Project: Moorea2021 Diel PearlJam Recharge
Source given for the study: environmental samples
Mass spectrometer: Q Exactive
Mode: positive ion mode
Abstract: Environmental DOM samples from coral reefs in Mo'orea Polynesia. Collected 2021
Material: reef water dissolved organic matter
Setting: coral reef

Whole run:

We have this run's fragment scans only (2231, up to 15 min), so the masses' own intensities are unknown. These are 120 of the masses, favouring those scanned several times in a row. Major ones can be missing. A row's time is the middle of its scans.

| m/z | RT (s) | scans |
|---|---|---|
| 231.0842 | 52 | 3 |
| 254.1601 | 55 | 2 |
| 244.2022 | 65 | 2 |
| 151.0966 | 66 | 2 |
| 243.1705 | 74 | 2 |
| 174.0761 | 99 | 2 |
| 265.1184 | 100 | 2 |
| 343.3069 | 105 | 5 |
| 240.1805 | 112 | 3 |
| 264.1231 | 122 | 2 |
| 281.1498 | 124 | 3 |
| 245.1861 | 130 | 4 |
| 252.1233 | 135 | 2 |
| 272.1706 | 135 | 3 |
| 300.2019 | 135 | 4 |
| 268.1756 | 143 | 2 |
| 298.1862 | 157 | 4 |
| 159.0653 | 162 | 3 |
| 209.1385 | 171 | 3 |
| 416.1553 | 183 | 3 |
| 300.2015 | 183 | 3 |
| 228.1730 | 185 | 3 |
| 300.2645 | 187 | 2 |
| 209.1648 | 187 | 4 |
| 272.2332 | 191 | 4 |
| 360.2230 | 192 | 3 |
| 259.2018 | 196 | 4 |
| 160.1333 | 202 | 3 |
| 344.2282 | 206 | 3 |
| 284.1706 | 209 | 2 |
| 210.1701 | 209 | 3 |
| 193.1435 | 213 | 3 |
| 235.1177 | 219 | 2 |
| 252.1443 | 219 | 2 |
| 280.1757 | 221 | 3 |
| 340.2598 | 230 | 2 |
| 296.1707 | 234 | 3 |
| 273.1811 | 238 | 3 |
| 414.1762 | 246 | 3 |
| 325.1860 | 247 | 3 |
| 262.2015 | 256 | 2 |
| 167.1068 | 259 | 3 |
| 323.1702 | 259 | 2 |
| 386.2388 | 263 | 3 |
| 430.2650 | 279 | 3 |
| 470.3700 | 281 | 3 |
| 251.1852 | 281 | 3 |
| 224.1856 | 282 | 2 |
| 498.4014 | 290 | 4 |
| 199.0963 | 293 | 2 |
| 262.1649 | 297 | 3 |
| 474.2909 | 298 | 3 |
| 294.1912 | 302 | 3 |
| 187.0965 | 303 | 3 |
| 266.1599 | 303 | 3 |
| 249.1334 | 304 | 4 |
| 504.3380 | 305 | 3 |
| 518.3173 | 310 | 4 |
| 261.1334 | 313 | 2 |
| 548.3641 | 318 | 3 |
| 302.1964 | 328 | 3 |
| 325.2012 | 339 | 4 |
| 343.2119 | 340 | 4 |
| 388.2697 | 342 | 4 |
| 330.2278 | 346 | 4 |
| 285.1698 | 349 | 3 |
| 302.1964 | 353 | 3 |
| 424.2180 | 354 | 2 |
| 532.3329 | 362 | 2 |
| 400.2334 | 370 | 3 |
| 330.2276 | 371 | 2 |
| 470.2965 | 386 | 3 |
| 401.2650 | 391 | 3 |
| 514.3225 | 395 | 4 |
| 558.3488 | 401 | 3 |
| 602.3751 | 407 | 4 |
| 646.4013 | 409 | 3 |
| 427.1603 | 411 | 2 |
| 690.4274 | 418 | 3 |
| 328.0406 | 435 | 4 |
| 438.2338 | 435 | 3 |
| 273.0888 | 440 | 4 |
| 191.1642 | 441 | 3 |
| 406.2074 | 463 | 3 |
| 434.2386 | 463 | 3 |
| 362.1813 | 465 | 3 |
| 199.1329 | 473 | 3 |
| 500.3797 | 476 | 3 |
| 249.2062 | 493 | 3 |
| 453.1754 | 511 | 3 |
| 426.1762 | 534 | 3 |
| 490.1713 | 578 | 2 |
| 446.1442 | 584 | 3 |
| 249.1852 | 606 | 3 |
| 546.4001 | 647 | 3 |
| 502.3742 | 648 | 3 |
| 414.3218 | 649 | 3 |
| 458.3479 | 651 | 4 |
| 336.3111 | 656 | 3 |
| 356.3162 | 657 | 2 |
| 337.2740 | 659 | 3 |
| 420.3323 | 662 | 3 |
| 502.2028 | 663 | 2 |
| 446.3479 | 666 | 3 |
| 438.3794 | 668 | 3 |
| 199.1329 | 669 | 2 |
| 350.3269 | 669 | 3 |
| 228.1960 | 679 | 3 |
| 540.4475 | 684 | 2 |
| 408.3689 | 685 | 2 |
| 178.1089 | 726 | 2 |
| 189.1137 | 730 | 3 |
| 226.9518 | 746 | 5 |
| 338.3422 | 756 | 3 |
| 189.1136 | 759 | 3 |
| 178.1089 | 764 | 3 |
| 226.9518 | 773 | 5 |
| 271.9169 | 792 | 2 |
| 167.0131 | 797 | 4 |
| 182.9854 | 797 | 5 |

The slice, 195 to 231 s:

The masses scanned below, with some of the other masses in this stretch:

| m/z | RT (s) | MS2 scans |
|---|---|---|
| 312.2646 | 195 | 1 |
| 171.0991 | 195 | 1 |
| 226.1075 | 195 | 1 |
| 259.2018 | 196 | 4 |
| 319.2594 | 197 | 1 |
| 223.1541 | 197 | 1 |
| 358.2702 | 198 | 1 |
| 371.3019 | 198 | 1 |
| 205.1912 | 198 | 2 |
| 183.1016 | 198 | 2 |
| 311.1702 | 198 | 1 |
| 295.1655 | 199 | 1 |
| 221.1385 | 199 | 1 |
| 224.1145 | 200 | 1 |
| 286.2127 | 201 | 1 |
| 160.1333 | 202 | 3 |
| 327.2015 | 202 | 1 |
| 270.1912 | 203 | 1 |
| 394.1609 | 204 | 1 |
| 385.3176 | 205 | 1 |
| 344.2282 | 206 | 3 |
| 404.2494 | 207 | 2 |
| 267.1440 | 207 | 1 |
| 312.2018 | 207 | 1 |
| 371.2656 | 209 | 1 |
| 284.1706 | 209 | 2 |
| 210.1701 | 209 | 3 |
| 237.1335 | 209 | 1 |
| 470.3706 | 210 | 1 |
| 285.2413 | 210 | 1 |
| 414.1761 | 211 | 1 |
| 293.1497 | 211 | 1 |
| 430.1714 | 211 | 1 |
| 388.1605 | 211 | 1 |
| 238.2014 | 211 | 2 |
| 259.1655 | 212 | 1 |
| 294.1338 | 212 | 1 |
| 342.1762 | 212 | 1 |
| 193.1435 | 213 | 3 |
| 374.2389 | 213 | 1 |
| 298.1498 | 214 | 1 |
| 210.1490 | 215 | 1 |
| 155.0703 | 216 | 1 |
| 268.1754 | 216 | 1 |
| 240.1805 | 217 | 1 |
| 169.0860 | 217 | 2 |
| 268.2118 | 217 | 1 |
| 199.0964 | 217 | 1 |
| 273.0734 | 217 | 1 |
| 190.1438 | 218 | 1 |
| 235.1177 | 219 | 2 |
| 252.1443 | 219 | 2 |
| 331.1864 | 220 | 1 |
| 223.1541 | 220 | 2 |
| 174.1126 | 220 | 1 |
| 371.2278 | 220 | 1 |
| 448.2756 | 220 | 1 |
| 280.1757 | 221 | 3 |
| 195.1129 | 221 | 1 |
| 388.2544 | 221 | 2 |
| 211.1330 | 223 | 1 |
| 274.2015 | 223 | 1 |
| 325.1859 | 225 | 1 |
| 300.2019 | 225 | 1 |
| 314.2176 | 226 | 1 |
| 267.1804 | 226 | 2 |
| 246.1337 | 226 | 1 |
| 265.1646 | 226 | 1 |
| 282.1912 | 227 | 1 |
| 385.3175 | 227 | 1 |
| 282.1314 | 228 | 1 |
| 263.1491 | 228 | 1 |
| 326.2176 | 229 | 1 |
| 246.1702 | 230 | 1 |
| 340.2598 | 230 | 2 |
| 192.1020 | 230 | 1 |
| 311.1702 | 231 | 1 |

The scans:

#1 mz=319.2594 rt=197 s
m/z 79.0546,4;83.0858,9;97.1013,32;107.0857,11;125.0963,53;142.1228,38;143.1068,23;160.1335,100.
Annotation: Composition C16H35N2O4+; not identified further.
Peak assignments: 79.0546: C6H7+; 83.0858: C6H11+; 97.1013: C7H13+; 107.0857: C8H11+; 125.0963: C8H13O+; 142.1228: C8H16NO+ (C8H19NO3 lost); 143.1068: C8H15O2+ (C8H20N2O2 lost); 160.1335: C8H18NO2+ (C8H17NO2 lost)

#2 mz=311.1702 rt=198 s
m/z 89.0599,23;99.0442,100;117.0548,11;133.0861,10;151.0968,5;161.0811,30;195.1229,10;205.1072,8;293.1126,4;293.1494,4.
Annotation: Ion C13H27O8+, likely [M+H]+ of C13H26O8; structure open.
Possible structures for C13H26O8 [M+H]+ (probability): O=C(O)CCOCCOCCOCCOCCOCCO, p=18%; O=C(CCOCCOCCOCCOCCO)OCCO (in silico), p=8%; O=C(CCOCCOCCOCCO)OCCOCCO (in silico), p=3%; not listed, p=71%
Peak assignments: 89.0599: C4H9O2+; 99.0442: C5H7O2+; 117.0548: C5H9O3+ (C8H18O5 lost); 133.0861: C6H13O3+ (C7H14O5 lost); 151.0968: C6H15O4+ (C7H12O4 lost); 161.0811: C7H13O4+ (C6H14O4 lost); 195.1229: C8H19O5+ (C5H8O3 lost); 205.1072: C9H17O5+ (C4H10O3 lost)

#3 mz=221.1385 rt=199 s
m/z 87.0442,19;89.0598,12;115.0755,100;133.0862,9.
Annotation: Ion C10H21O5+, likely [M+H]+ of C10H20O5; structure open. Class: Organooxygen compounds.
Possible structures for C10H20O5 [M+H]+ (probability): 4-[2-[2-(2-hydroxyethoxy)ethoxy]ethoxy]butan-2-one, CC(=O)CCOCCOCCOCCO, p=46%; 2-[2-[2-(2-ethenoxyethoxy)ethoxy]ethoxy]ethanol, C=COCCOCCOCCOCCO, p=9%; not listed, p=45%
Peak assignments: 87.0442: C4H7O2+ (C6H14O3 lost); 89.0598: C4H9O2+ (C6H12O3 lost); 115.0755: C6H11O2+ (C4H10O3 lost); 133.0862: C6H13O3+ (C4H8O2 lost)

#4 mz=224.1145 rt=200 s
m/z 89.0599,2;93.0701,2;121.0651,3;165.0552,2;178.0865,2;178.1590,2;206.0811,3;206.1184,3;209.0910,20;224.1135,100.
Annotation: Ion C9H14N5O2+, likely [M+H]+ of C9H13N5O2; structure open. A better scan would help confirm this.
Peak assignments: 209.0910: C8H11N5O2+•; 224.1135: precursor

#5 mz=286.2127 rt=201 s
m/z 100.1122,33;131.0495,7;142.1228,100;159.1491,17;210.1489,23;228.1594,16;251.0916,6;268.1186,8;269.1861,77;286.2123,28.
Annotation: Ion C14H28N3O3+, likely [M+H]+ of C14H27N3O3; structure open.
Peak assignments: 100.1122: C6H14N+ (C8H14N2O3 lost); 131.0495: C9H7O+; 142.1228: C8H16NO+ (C6H12N2O2 lost); 159.1491: C8H19N2O+ (C6H9NO2 lost); 210.1489: C12H20NO2+ (C2H8N2O lost); 228.1594: C12H22NO3+ (C2H6N2 lost); 269.1861: C14H25N2O3+ (NH3 lost); 286.2123: precursor

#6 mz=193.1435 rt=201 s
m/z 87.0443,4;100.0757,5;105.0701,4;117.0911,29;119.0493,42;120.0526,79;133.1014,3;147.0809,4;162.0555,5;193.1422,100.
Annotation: Composition C9H21O4+; not identified further. A better scan would help confirm this.

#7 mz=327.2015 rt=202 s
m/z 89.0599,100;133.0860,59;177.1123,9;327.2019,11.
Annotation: [M+H]+ of C14H30O8; a weak lead is heptaethylene glycol, OCCOCCOCCOCCOCCOCCOCCO or something close to it.
Possible structures for C14H30O8 [M+H]+ (probability): heptaethylene glycol, OCCOCCOCCOCCOCCOCCOCCO, p=14%; not listed, p=86%
Peak assignments: 89.0599: C4H9O2+; 133.0860: C6H13O3+ (C8H18O5 lost); 177.1123: C8H17O4+ (C6H14O4 lost); 327.2019: precursor

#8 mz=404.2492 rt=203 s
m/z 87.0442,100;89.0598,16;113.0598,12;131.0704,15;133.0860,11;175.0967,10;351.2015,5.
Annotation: Tentative composition C16H38NO10+. This ion alone may not settle the call.
Peak assignments: 87.0442: C4H7O2+; 89.0598: C4H9O2+; 113.0598: C6H9O2+; 131.0704: C6H11O3+; 133.0860: C6H13O3+; 175.0967: C8H15O4+; 351.2015: C16H31O8+ (2 H2O + NH3 lost)

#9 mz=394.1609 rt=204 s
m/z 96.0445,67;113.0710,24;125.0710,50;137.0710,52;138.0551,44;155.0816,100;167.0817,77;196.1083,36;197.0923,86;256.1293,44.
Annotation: Tentative composition C18H24N3O7+.
Peak assignments: 96.0445: C5H6NO+; 113.0710: C5H9N2O+; 125.0710: C6H9N2O+; 137.0710: C7H9N2O+; 138.0551: C7H8NO2+; 155.0816: C7H11N2O2+; 167.0817: C8H11N2O2+; 196.1083: C9H14N3O2+ (C9H10O5 lost); 197.0923: C9H13N2O3+ (C9H11NO4 lost); 256.1293: C11H18N3O4+ (C7H6O3 lost)

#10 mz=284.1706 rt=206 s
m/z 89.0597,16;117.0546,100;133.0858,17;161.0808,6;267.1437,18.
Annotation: [M+NH4]+ of C11H22O7; best candidate, uncertain: COC(=O)COCCOCCOCCOCCO. Class: Carboxylic acids and derivatives.
Possible structures for C11H22O7 [M+NH4]+ (probability): COC(=O)COCCOCCOCCOCCO, p=69%; not listed, p=31%
Peak assignments: 89.0597: C4H9O2+ (C7H17NO5 lost); 117.0546: C5H9O3+; 133.0858: C6H13O3+ (C5H13NO4 lost); 267.1437: C11H23O7+ (NH3 lost)

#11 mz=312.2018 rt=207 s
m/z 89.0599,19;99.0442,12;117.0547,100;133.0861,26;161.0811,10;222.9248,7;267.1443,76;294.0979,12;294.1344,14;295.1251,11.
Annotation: Ion C13H30NO7+, likely [M+NH4]+ of C13H26O7; structure open.
Peak assignments: 89.0599: C4H9O2+; 99.0442: C5H7O2+; 117.0547: C5H9O3+; 133.0861: C6H13O3+ (C7H17NO4 lost); 161.0811: C7H13O4+; 267.1443: C11H23O7+ (C2H7N lost)

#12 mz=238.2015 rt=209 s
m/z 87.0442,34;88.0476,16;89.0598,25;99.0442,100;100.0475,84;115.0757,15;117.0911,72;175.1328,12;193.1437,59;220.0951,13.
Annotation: Ion C11H28NO4+, likely [M+NH4]+ of C11H24O4; structure open. A better scan would help confirm this.
Peak assignments: 87.0442: C4H7O2+; 89.0598: C4H9O2+; 99.0442: C5H7O2+; 115.0757: C6H11O2+; 117.0911: C6H13O2+; 175.1328: C9H19O3+; 193.1437: C9H21O4+ (C2H7N lost)

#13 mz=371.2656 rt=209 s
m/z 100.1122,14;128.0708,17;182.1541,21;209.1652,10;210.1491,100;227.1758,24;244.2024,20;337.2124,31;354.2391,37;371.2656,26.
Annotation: [M+H]+ of C18H34N4O4, probably N'-[6-[(6-amino-6-oxohexanoyl)amino]hexyl]hexanediamide, NC(=O)CCCCC(=O)NCCCCCCNC(=O)CCCCC(N)=O.
Possible structures for C18H34N4O4 [M+H]+ (probability): N'-[6-[(6-amino-6-oxohexanoyl)amino]hexyl]hexanediamide, NC(=O)CCCCC(=O)NCCCCCCNC(=O)CCCCC(N)=O, p=75%; not listed, p=25%
Peak assignments: 100.1122: C6H14N+; 128.0708: C6H10NO2+ from *C(=O)CCCCC(N)=O; 182.1541: C11H20NO+ (C7H15N3O3 lost); 209.1652: C12H21N2O+ (C6H14N2O3 lost); 210.1491: C12H20NO2+ (C6H15N3O2 lost); 227.1758: C12H23N2O2+ from *CCCCCCNC(=O)CCCCC(N)=O; 244.2024: C12H26N3O2+ from *NCCCCCCNC(=O)CCCCC(N)=O; 354.2391: C18H32N3O4+ (NH3 lost); 371.2656: precursor

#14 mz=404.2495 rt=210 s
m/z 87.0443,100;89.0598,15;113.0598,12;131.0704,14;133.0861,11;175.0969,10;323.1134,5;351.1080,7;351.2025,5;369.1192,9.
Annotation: Tentative composition C16H38NO10+. This ion alone may not settle the call.
Peak assignments: 87.0443: C4H7O2+; 89.0598: C4H9O2+; 113.0598: C6H9O2+; 131.0704: C6H11O3+; 133.0861: C6H13O3+; 175.0969: C8H15O4+; 351.2025: C16H31O8+ (2 H2O + NH3 lost)

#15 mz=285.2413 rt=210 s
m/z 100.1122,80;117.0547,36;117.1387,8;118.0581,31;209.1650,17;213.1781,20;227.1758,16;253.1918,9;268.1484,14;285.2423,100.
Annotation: Small ions: 117.0547 C5H9O3+. No confident formula. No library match.

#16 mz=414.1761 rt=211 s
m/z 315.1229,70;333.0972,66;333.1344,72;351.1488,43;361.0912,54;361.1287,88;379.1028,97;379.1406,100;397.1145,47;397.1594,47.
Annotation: Ion C19H28NO9+, likely [M+NH4]+ of C19H24O9; structure open.
Peak assignments: 315.1229: C18H19O5+; 333.0972: C17H17O7+; 333.1344: C18H21O6+; 361.1287: C19H21O7+ (2 H2O + NH3 lost)

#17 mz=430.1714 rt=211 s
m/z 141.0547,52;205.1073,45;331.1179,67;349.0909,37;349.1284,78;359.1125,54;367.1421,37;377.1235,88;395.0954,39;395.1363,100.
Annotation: Ion C19H28NO10+, likely [M+NH4]+ of C19H24O10; structure open.
Peak assignments: 141.0547: C7H9O3+; 205.1073: C9H17O5+; 331.1179: C18H19O6+; 349.1284: C18H21O7+; 359.1125: C19H19O7+; 377.1235: C19H21O8+ (2 H2O + NH3 lost)

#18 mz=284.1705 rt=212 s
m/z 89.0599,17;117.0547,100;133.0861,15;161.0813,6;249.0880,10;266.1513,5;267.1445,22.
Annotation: [M+NH4]+ of C11H22O7; best candidate, uncertain: COC(=O)COCCOCCOCCOCCO. Class: Carboxylic acids and derivatives.
Possible structures for C11H22O7 [M+NH4]+ (probability): COC(=O)COCCOCCOCCOCCO, p=69%; not listed, p=31%
Peak assignments: 89.0599: C4H9O2+ (C7H17NO5 lost); 117.0547: C5H9O3+; 133.0861: C6H13O3+ (C5H13NO4 lost); 267.1445: C11H23O7+ (NH3 lost)

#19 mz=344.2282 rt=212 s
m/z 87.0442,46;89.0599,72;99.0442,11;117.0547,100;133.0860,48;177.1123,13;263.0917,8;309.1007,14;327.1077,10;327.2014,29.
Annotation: Appears at about the same time as scan 7, and the two masses fit one molecule, C14H30O8, as [M+H]+ there and [M+NH4]+ here. [M+NH4]+ of C14H30O8; best candidate, uncertain: heptaethylene glycol, OCCOCCOCCOCCOCCOCCOCCO.
Possible structures for C14H30O8 [M+NH4]+ (probability): heptaethylene glycol, OCCOCCOCCOCCOCCOCCOCCO, p=52%; not listed, p=48%
Peak assignments: 87.0442: C4H7O2+; 89.0599: C4H9O2+; 99.0442: C5H7O2+; 117.0547: C5H9O3+; 133.0860: C6H13O3+; 177.1123: C8H17O4+; 327.2014: C14H31O8+ (NH3 lost)

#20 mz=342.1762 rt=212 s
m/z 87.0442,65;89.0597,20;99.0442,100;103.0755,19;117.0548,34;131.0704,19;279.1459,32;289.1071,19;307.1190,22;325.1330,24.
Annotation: Ion C13H28NO9+, likely [M+NH4]+ of C13H24O9; structure open.
Peak assignments: 87.0442: C4H7O2+; 89.0597: C4H9O2+; 99.0442: C5H7O2+; 103.0755: C5H11O2+; 117.0548: C5H9O3+; 131.0704: C6H11O3+

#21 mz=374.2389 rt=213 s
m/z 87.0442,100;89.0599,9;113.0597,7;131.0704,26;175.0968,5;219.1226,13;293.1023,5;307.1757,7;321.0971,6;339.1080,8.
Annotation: Tentative composition C15H36NO9+. The call may need more than this one scan.
Peak assignments: 87.0442: C4H7O2+; 89.0599: C4H9O2+; 113.0597: C6H9O2+; 131.0704: C6H11O3+; 175.0968: C8H15O4+; 307.1757: C14H27O7+

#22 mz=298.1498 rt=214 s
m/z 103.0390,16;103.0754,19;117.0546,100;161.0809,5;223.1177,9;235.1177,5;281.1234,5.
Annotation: Composition C11H24NO8+; not identified further. Class: Carboxylic acids and derivatives.
Peak assignments: 103.0390: C4H7O3+ (C7H17NO5 lost); 103.0754: C5H11O2+ (C6H13NO6 lost); 117.0546: C5H9O3+ (C6H15NO5 lost); 161.0809: C7H13O4+ (C4H11NO4 lost); 223.1177: C9H19O6+ (C2H5NO2 lost); 235.1177: C10H19O6+ (CH5NO2 lost); 281.1234: C11H21O8+ (NH3 lost)

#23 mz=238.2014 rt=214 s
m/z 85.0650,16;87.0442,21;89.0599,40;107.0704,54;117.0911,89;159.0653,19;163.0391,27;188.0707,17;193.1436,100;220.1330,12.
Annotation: Ion C11H28NO4+, likely [M+NH4]+ of C11H24O4; structure open.
Peak assignments: 85.0650: C5H9O+; 87.0442: C4H7O2+; 89.0599: C4H9O2+; 107.0704: C4H11O3+ (C7H17NO lost); 117.0911: C6H13O2+; 193.1436: C9H21O4+ (C2H7N lost)

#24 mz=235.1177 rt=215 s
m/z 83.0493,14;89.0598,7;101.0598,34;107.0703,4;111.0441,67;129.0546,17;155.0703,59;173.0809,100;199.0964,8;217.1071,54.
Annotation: [M+H]+ of C10H18O6; best candidate, uncertain: 6-[2-(2-hydroxyethoxy)ethoxy]-6-oxohexanoic acid, O=C(O)CCCCC(=O)OCCOCCO. Class: Hydroxy acids and derivatives.
Possible structures for C10H18O6 [M+H]+ (probability): 6-[2-(2-hydroxyethoxy)ethoxy]-6-oxohexanoic acid, O=C(O)CCCCC(=O)OCCOCCO, p=53%; bis(2-hydroxyethyl) hexanedioate, O=C(CCCCC(=O)OCCO)OCCO, p=18%; not listed, p=29%
Peak assignments: 83.0493: C5H7O+ (C5H12O5 lost); 89.0598: C4H9O2+ (C6H10O4 lost); 101.0598: C5H9O2+ (C5H10O4 lost); 107.0703: C4H11O3+ (C6H8O3 lost); 111.0441: C6H7O2+; 129.0546: C6H9O3+ (C4H10O3 lost); 155.0703: C8H11O3+; 173.0809: C8H13O4+ (C2H6O2 lost); 199.0964: C10H15O4+ (2 H2O lost); 217.1071: C10H17O5+ (H2O lost)

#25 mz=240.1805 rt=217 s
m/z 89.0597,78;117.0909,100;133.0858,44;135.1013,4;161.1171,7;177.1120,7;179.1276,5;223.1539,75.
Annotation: [M+NH4]+ of C10H22O5; best candidate, uncertain: 3,6,9,12-Tetraoxatetradecan-1-ol, CCOCCOCCOCCOCCO. Class: Organooxygen compounds.
Possible structures for C10H22O5 [M+NH4]+ (probability): 3,6,9,12-Tetraoxatetradecan-1-ol, CCOCCOCCOCCOCCO, p=69%; not listed, p=31%
Peak assignments: 89.0597: C4H9O2+; 117.0909: C6H13O2+; 135.1013: C6H15O3+ (C4H11NO2 lost); 161.1171: C8H17O3+; 177.1120: C8H17O4+; 179.1276: C8H19O4+ (C2H7NO lost); 223.1539: C10H23O5+ (NH3 lost)

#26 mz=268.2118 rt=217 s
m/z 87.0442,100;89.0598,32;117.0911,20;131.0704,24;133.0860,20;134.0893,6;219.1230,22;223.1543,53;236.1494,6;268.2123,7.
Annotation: Ion C12H30NO5+, likely [M+NH4]+ of C12H26O5; structure open.
Peak assignments: 87.0442: C4H7O2+; 89.0598: C4H9O2+; 117.0911: C6H13O2+; 131.0704: C6H11O3+; 133.0860: C6H13O3+; 223.1543: C10H23O5+ (C2H7N lost); 268.2123: precursor

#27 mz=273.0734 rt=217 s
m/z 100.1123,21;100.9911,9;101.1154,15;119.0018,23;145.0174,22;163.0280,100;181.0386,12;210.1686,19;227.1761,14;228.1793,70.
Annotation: Comes out with scan 24, and the two masses fit one molecule, C10H18O6, as [M+H]+ there and [M+K]+ here. Without that clue: Tentative composition C13H14NaO5+. A better scan would help confirm this.

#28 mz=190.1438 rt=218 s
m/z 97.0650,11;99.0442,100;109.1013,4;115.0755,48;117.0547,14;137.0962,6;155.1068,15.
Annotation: Composition C9H20NO3+; not identified further.
Peak assignments: 97.0650: C6H9O+; 99.0442: C5H7O2+; 109.1013: C8H13+; 115.0755: C6H11O2+ (C3H9NO lost); 117.0547: C5H9O3+ (C4H11N lost); 137.0962: C9H13O+ (2 H2O + NH3 lost); 155.1068: C9H15O2+ (H2O + NH3 lost)

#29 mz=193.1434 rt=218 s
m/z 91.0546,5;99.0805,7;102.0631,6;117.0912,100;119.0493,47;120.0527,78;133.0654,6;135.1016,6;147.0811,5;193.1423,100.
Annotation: Ion C9H21O4+, likely [M+H]+ of C9H20O4; structure open.

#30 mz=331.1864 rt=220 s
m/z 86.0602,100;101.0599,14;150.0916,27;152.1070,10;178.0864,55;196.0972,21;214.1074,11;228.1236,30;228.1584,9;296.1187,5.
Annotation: Ion C15H27N2O6+, likely [M+H]+ of C15H26N2O6; structure open. Class: Carboxylic acids and derivatives.
Possible structures for C15H26N2O6 [M+H]+ (probability): O=C(O)CCCNC(=O)CCCCCC(=O)NCCCC(=O)O, p=10%; not listed, p=90%
Peak assignments: 86.0602: C4H8NO+; 101.0599: C5H9O2+; 150.0916: C9H12NO+ (C6H15NO5 lost); 152.1070: C9H14NO+ (C6H13NO5 lost); 178.0864: C10H12NO2+; 196.0972: C10H14NO3+ (C5H13NO3 lost); 214.1074: C10H16NO4+ (C5H11NO2 lost); 228.1236: C11H18NO4+ (C4H9NO2 lost)

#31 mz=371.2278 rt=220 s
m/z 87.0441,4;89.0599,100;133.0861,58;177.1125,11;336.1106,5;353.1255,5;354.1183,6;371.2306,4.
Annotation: [M+H]+ of C16H34O9; best candidate, uncertain: Octaethylene glycol, OCCOCCOCCOCCOCCOCCOCCOCCO.
Possible structures for C16H34O9 [M+H]+ (probability): Octaethylene glycol, OCCOCCOCCOCCOCCOCCOCCOCCO, p=65%; not listed, p=35%
Peak assignments: 87.0441: C4H7O2+; 89.0599: C4H9O2+; 133.0861: C6H13O3+; 177.1125: C8H17O4+ (C8H18O5 lost); 371.2306: precursor

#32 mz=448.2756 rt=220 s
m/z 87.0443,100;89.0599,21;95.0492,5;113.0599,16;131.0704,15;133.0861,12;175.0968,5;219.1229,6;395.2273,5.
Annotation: Tentative composition C18H42NO11+.
Peak assignments: 87.0443: C4H7O2+; 89.0599: C4H9O2+; 95.0492: C6H7O+; 113.0599: C6H9O2+; 131.0704: C6H11O3+; 133.0861: C6H13O3+; 175.0968: C8H15O4+; 219.1229: C10H19O5+; 395.2273: C18H35O9+ (2 H2O + NH3 lost)

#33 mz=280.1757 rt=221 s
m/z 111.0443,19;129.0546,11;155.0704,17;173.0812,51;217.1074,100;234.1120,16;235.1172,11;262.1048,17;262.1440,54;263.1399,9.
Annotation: Ion C12H26NO6+, likely [M+NH4]+ of C12H22O6; structure open.

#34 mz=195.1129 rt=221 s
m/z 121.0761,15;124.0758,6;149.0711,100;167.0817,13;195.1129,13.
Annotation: Ion C10H15N2O2+, likely [M+H]+ of C10H14N2O2; structure open. Class: Benzene and substituted derivatives.
Peak assignments: 121.0761: C7H9N2+ (C3H6O2 lost); 124.0758: C7H10NO+ (C3H5NO lost); 149.0711: C8H9N2O+ (C2H6O lost); 167.0817: C8H11N2O2+ (C2H4 lost); 195.1129: precursor

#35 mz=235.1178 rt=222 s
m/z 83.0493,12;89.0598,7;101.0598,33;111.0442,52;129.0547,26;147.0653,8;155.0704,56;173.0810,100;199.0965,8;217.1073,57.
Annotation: [M+H]+ of C10H18O6; best candidate, uncertain: 6-[2-(2-hydroxyethoxy)ethoxy]-6-oxohexanoic acid, O=C(O)CCCCC(=O)OCCOCCO. Class: Hydroxy acids and derivatives.
Possible structures for C10H18O6 [M+H]+ (probability): 6-[2-(2-hydroxyethoxy)ethoxy]-6-oxohexanoic acid, O=C(O)CCCCC(=O)OCCOCCO, p=53%; bis(2-hydroxyethyl) hexanedioate, O=C(CCCCC(=O)OCCO)OCCO, p=18%; not listed, p=29%
Peak assignments: 83.0493: C5H7O+ (C5H12O5 lost); 89.0598: C4H9O2+ (C6H10O4 lost); 101.0598: C5H9O2+ (C5H10O4 lost); 111.0442: C6H7O2+; 129.0547: C6H9O3+ (C4H10O3 lost); 147.0653: C6H11O4+ (C4H8O2 lost); 155.0704: C8H11O3+; 173.0810: C8H13O4+ (C2H6O2 lost); 199.0965: C10H15O4+ (2 H2O lost); 217.1073: C10H17O5+ (H2O lost)

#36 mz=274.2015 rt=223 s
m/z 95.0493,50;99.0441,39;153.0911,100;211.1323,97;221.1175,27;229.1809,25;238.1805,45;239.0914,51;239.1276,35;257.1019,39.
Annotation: Composition C14H28NO4+; not identified further. A better scan would help confirm this.

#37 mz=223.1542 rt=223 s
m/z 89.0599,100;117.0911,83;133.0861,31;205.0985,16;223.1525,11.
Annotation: Appears at about the same time as scan 25, and together they fit one molecule, C10H22O5, as [M+NH4]+ there and [M+H]+ here. [M+H]+ of C10H22O5; best candidate, uncertain: 3,6,9,12-Tetraoxatetradecan-1-ol, CCOCCOCCOCCOCCO. Class: Organooxygen compounds.
Possible structures for C10H22O5 [M+H]+ (probability): 3,6,9,12-Tetraoxatetradecan-1-ol, CCOCCOCCOCCOCCO, p=58%; not listed, p=42%
Peak assignments: 89.0599: C4H9O2+ (C6H14O3 lost); 117.0911: C6H13O2+ (C4H10O3 lost); 133.0861: C6H13O3+ (C4H10O2 lost); 223.1525: precursor

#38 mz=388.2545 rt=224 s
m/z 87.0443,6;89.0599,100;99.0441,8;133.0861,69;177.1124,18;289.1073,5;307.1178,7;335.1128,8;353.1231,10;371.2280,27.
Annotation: Elutes with scan 31, and the two masses fit one molecule, C16H34O9, as [M+H]+ there and [M+NH4]+ here. [M+NH4]+ of C16H34O9, probably Octaethylene glycol, OCCOCCOCCOCCOCCOCCOCCOCCO. Class: Organooxygen compounds.
Possible structures for C16H34O9 [M+NH4]+ (probability): Octaethylene glycol, OCCOCCOCCOCCOCCOCCOCCOCCO, p=87%; not listed, p=13%
Peak assignments: 87.0443: C4H7O2+; 89.0599: C4H9O2+ from *CCOCCO; 99.0441: C5H7O2+; 133.0861: C6H13O3+ from *CCOCCOCCO; 177.1124: C8H17O4+ from *CCOCCOCCOCCO; 371.2280: C16H35O9+ (NH3 lost)

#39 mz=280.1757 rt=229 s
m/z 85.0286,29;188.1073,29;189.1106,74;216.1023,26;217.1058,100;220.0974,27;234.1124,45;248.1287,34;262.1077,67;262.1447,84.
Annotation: Composition C12H26NO6+; not identified further. A better scan would help confirm this.

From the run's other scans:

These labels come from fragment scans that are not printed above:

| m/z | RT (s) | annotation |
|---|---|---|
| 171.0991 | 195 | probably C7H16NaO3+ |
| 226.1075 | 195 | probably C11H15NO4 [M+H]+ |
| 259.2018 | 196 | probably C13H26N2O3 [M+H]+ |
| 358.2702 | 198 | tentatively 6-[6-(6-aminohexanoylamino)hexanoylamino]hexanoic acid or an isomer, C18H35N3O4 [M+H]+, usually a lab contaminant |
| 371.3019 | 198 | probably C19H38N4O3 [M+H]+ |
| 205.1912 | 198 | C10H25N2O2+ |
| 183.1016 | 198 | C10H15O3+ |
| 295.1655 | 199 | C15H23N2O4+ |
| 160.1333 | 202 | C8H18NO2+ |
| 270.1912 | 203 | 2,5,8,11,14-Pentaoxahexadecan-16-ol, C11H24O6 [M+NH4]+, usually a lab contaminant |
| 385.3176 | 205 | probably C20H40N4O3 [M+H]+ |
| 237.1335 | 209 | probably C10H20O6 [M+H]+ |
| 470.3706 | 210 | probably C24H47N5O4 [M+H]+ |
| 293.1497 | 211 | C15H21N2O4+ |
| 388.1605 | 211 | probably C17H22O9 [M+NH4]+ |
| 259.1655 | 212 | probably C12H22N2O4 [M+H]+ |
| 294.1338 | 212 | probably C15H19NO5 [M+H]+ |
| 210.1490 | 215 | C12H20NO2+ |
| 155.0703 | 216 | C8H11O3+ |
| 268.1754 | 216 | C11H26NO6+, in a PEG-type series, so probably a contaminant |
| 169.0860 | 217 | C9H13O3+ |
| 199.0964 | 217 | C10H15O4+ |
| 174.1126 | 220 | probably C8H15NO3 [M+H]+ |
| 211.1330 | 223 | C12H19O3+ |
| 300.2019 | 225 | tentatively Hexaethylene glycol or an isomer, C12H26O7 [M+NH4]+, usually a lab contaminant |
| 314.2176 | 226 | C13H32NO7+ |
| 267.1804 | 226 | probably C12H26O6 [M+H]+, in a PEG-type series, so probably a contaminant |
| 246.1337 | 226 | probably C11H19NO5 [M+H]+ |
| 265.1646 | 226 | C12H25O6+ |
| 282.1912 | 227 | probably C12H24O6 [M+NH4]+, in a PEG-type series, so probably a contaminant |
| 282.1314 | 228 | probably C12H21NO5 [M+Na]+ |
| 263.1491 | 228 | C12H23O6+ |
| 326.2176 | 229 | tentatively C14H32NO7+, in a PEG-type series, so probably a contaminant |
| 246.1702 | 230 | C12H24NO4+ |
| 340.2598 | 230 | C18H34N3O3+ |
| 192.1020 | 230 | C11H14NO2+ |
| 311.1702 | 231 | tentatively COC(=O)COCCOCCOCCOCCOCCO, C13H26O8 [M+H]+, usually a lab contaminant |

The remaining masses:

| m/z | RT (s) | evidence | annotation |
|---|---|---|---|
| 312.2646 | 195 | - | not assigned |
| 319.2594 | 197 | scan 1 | C16H35N2O4+ |
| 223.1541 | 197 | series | probably a PEG-type polymer or detergent, in a series with steps of C2H4O |
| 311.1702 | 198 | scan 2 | probably C13H26O8 [M+H]+ |
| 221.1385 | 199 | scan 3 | probably C10H20O5 [M+H]+ |
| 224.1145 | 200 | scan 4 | probably C9H13N5O2 [M+H]+ |
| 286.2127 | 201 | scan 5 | probably C14H27N3O3 [M+H]+ |
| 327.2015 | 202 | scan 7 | tentatively heptaethylene glycol or an isomer, C14H30O8 [M+H]+, usually a lab contaminant |
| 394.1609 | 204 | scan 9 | tentatively C18H24N3O7+ |
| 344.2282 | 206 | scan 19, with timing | probably [M+NH4]+ of the molecule that gives 327.2015 (tentatively heptaethylene glycol or an isomer), usually a lab contaminant |
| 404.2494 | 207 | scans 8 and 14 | tentatively C16H38NO10+ |
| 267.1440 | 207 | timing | probably [M+H]+ of the molecule that gives 284.1706 (tentatively COC(=O)COCCOCCOCCOCCO), usually a lab contaminant |
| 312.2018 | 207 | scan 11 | probably C13H26O7 [M+NH4]+, in a PEG-type series, so probably a contaminant |
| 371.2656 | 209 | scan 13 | likely N'-[6-[(6-amino-6-oxohexanoyl)amino]hexyl]hexanediamide, C18H34N4O4 [M+H]+, usually a lab contaminant |
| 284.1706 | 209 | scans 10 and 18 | tentatively COC(=O)COCCOCCOCCOCCO, C11H22O7 [M+NH4]+, usually a lab contaminant |
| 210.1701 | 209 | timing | probably [M+NH4]+ of the molecule that gives 193.1435 (C9H20O4) |
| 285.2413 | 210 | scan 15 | not assigned |
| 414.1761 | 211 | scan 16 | probably C19H24O9 [M+NH4]+ |
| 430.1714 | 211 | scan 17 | probably C19H24O10 [M+NH4]+ |
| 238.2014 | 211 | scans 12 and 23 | probably C11H24O4 [M+NH4]+ |
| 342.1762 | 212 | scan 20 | probably C13H24O9 [M+NH4]+ |
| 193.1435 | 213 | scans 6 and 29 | probably C9H20O4 [M+H]+ |
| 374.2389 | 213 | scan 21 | tentatively C15H36NO9+ |
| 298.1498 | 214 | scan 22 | C11H24NO8+ |
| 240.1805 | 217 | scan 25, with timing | probably [M+NH4]+ of the molecule that gives 223.1541 (tentatively 3,6,9,12-Tetraoxatetradecan-1-ol), usually a lab contaminant |
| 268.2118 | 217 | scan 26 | probably C12H26O5 [M+NH4]+ |
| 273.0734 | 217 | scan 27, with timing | tentatively C13H14NaO5+, though it may just be [M+K]+ of the molecule that gives 235.1177 (C10H18O6), usually a lab contaminant |
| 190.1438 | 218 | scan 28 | C9H20NO3+ |
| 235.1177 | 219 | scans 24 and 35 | tentatively 6-[2-(2-hydroxyethoxy)ethoxy]-6-oxohexanoic acid, C10H18O6 [M+H]+, usually a lab contaminant |
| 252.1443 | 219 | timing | probably [M+NH4]+ of the molecule that gives 235.1177 (C10H18O6), usually a lab contaminant |
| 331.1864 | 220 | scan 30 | probably C15H26N2O6 [M+H]+ |
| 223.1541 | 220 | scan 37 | tentatively 3,6,9,12-Tetraoxatetradecan-1-ol, C10H22O5 [M+H]+, usually a lab contaminant |
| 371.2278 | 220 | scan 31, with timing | probably [M+H]+ of the molecule that gives 388.2544 (likely Octaethylene glycol), usually a lab contaminant |
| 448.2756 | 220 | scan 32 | tentatively C18H42NO11+ |
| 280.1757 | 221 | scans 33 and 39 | probably C12H22O6 [M+NH4]+ |
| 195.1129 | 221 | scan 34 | probably C10H14N2O2 [M+H]+ |
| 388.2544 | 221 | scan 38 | likely Octaethylene glycol, C16H34O9 [M+NH4]+, usually a lab contaminant |
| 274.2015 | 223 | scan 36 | probably C14H28NO4+ |
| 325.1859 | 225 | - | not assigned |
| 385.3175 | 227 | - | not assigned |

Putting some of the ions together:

- At 202 s, 2 masses probably come from one molecule, tentatively heptaethylene glycol or an isomer (C14H30O8), usually a lab contaminant: 327.2015 [M+H]+ and 344.2282 [M+NH4]+.
- At 209 s, 2 masses probably come from one molecule, tentatively COC(=O)COCCOCCOCCOCCO (C11H22O7), usually a lab contaminant: 284.1706 [M+NH4]+ and 267.1440 [M+H]+.
- At 213 s, 2 masses probably come from one molecule, C9H20O4: 193.1435 [M+H]+ and 210.1701 [M+NH4]+.
- At 219 s, 2 masses probably come from one molecule, tentatively 6-[2-(2-hydroxyethoxy)ethoxy]-6-oxohexanoic acid (C10H18O6), usually a lab contaminant: 235.1177 [M+H]+ and 252.1443 [M+NH4]+.
- At 220 s, 2 masses probably come from one molecule, tentatively 3,6,9,12-Tetraoxatetradecan-1-ol (C10H22O5), usually a lab contaminant: 223.1541 [M+H]+ and 240.1805 [M+NH4]+.
- At 221 s, 2 masses probably come from one molecule, likely Octaethylene glycol (C16H34O9), usually a lab contaminant: 388.2544 [M+NH4]+ and 371.2278 [M+H]+.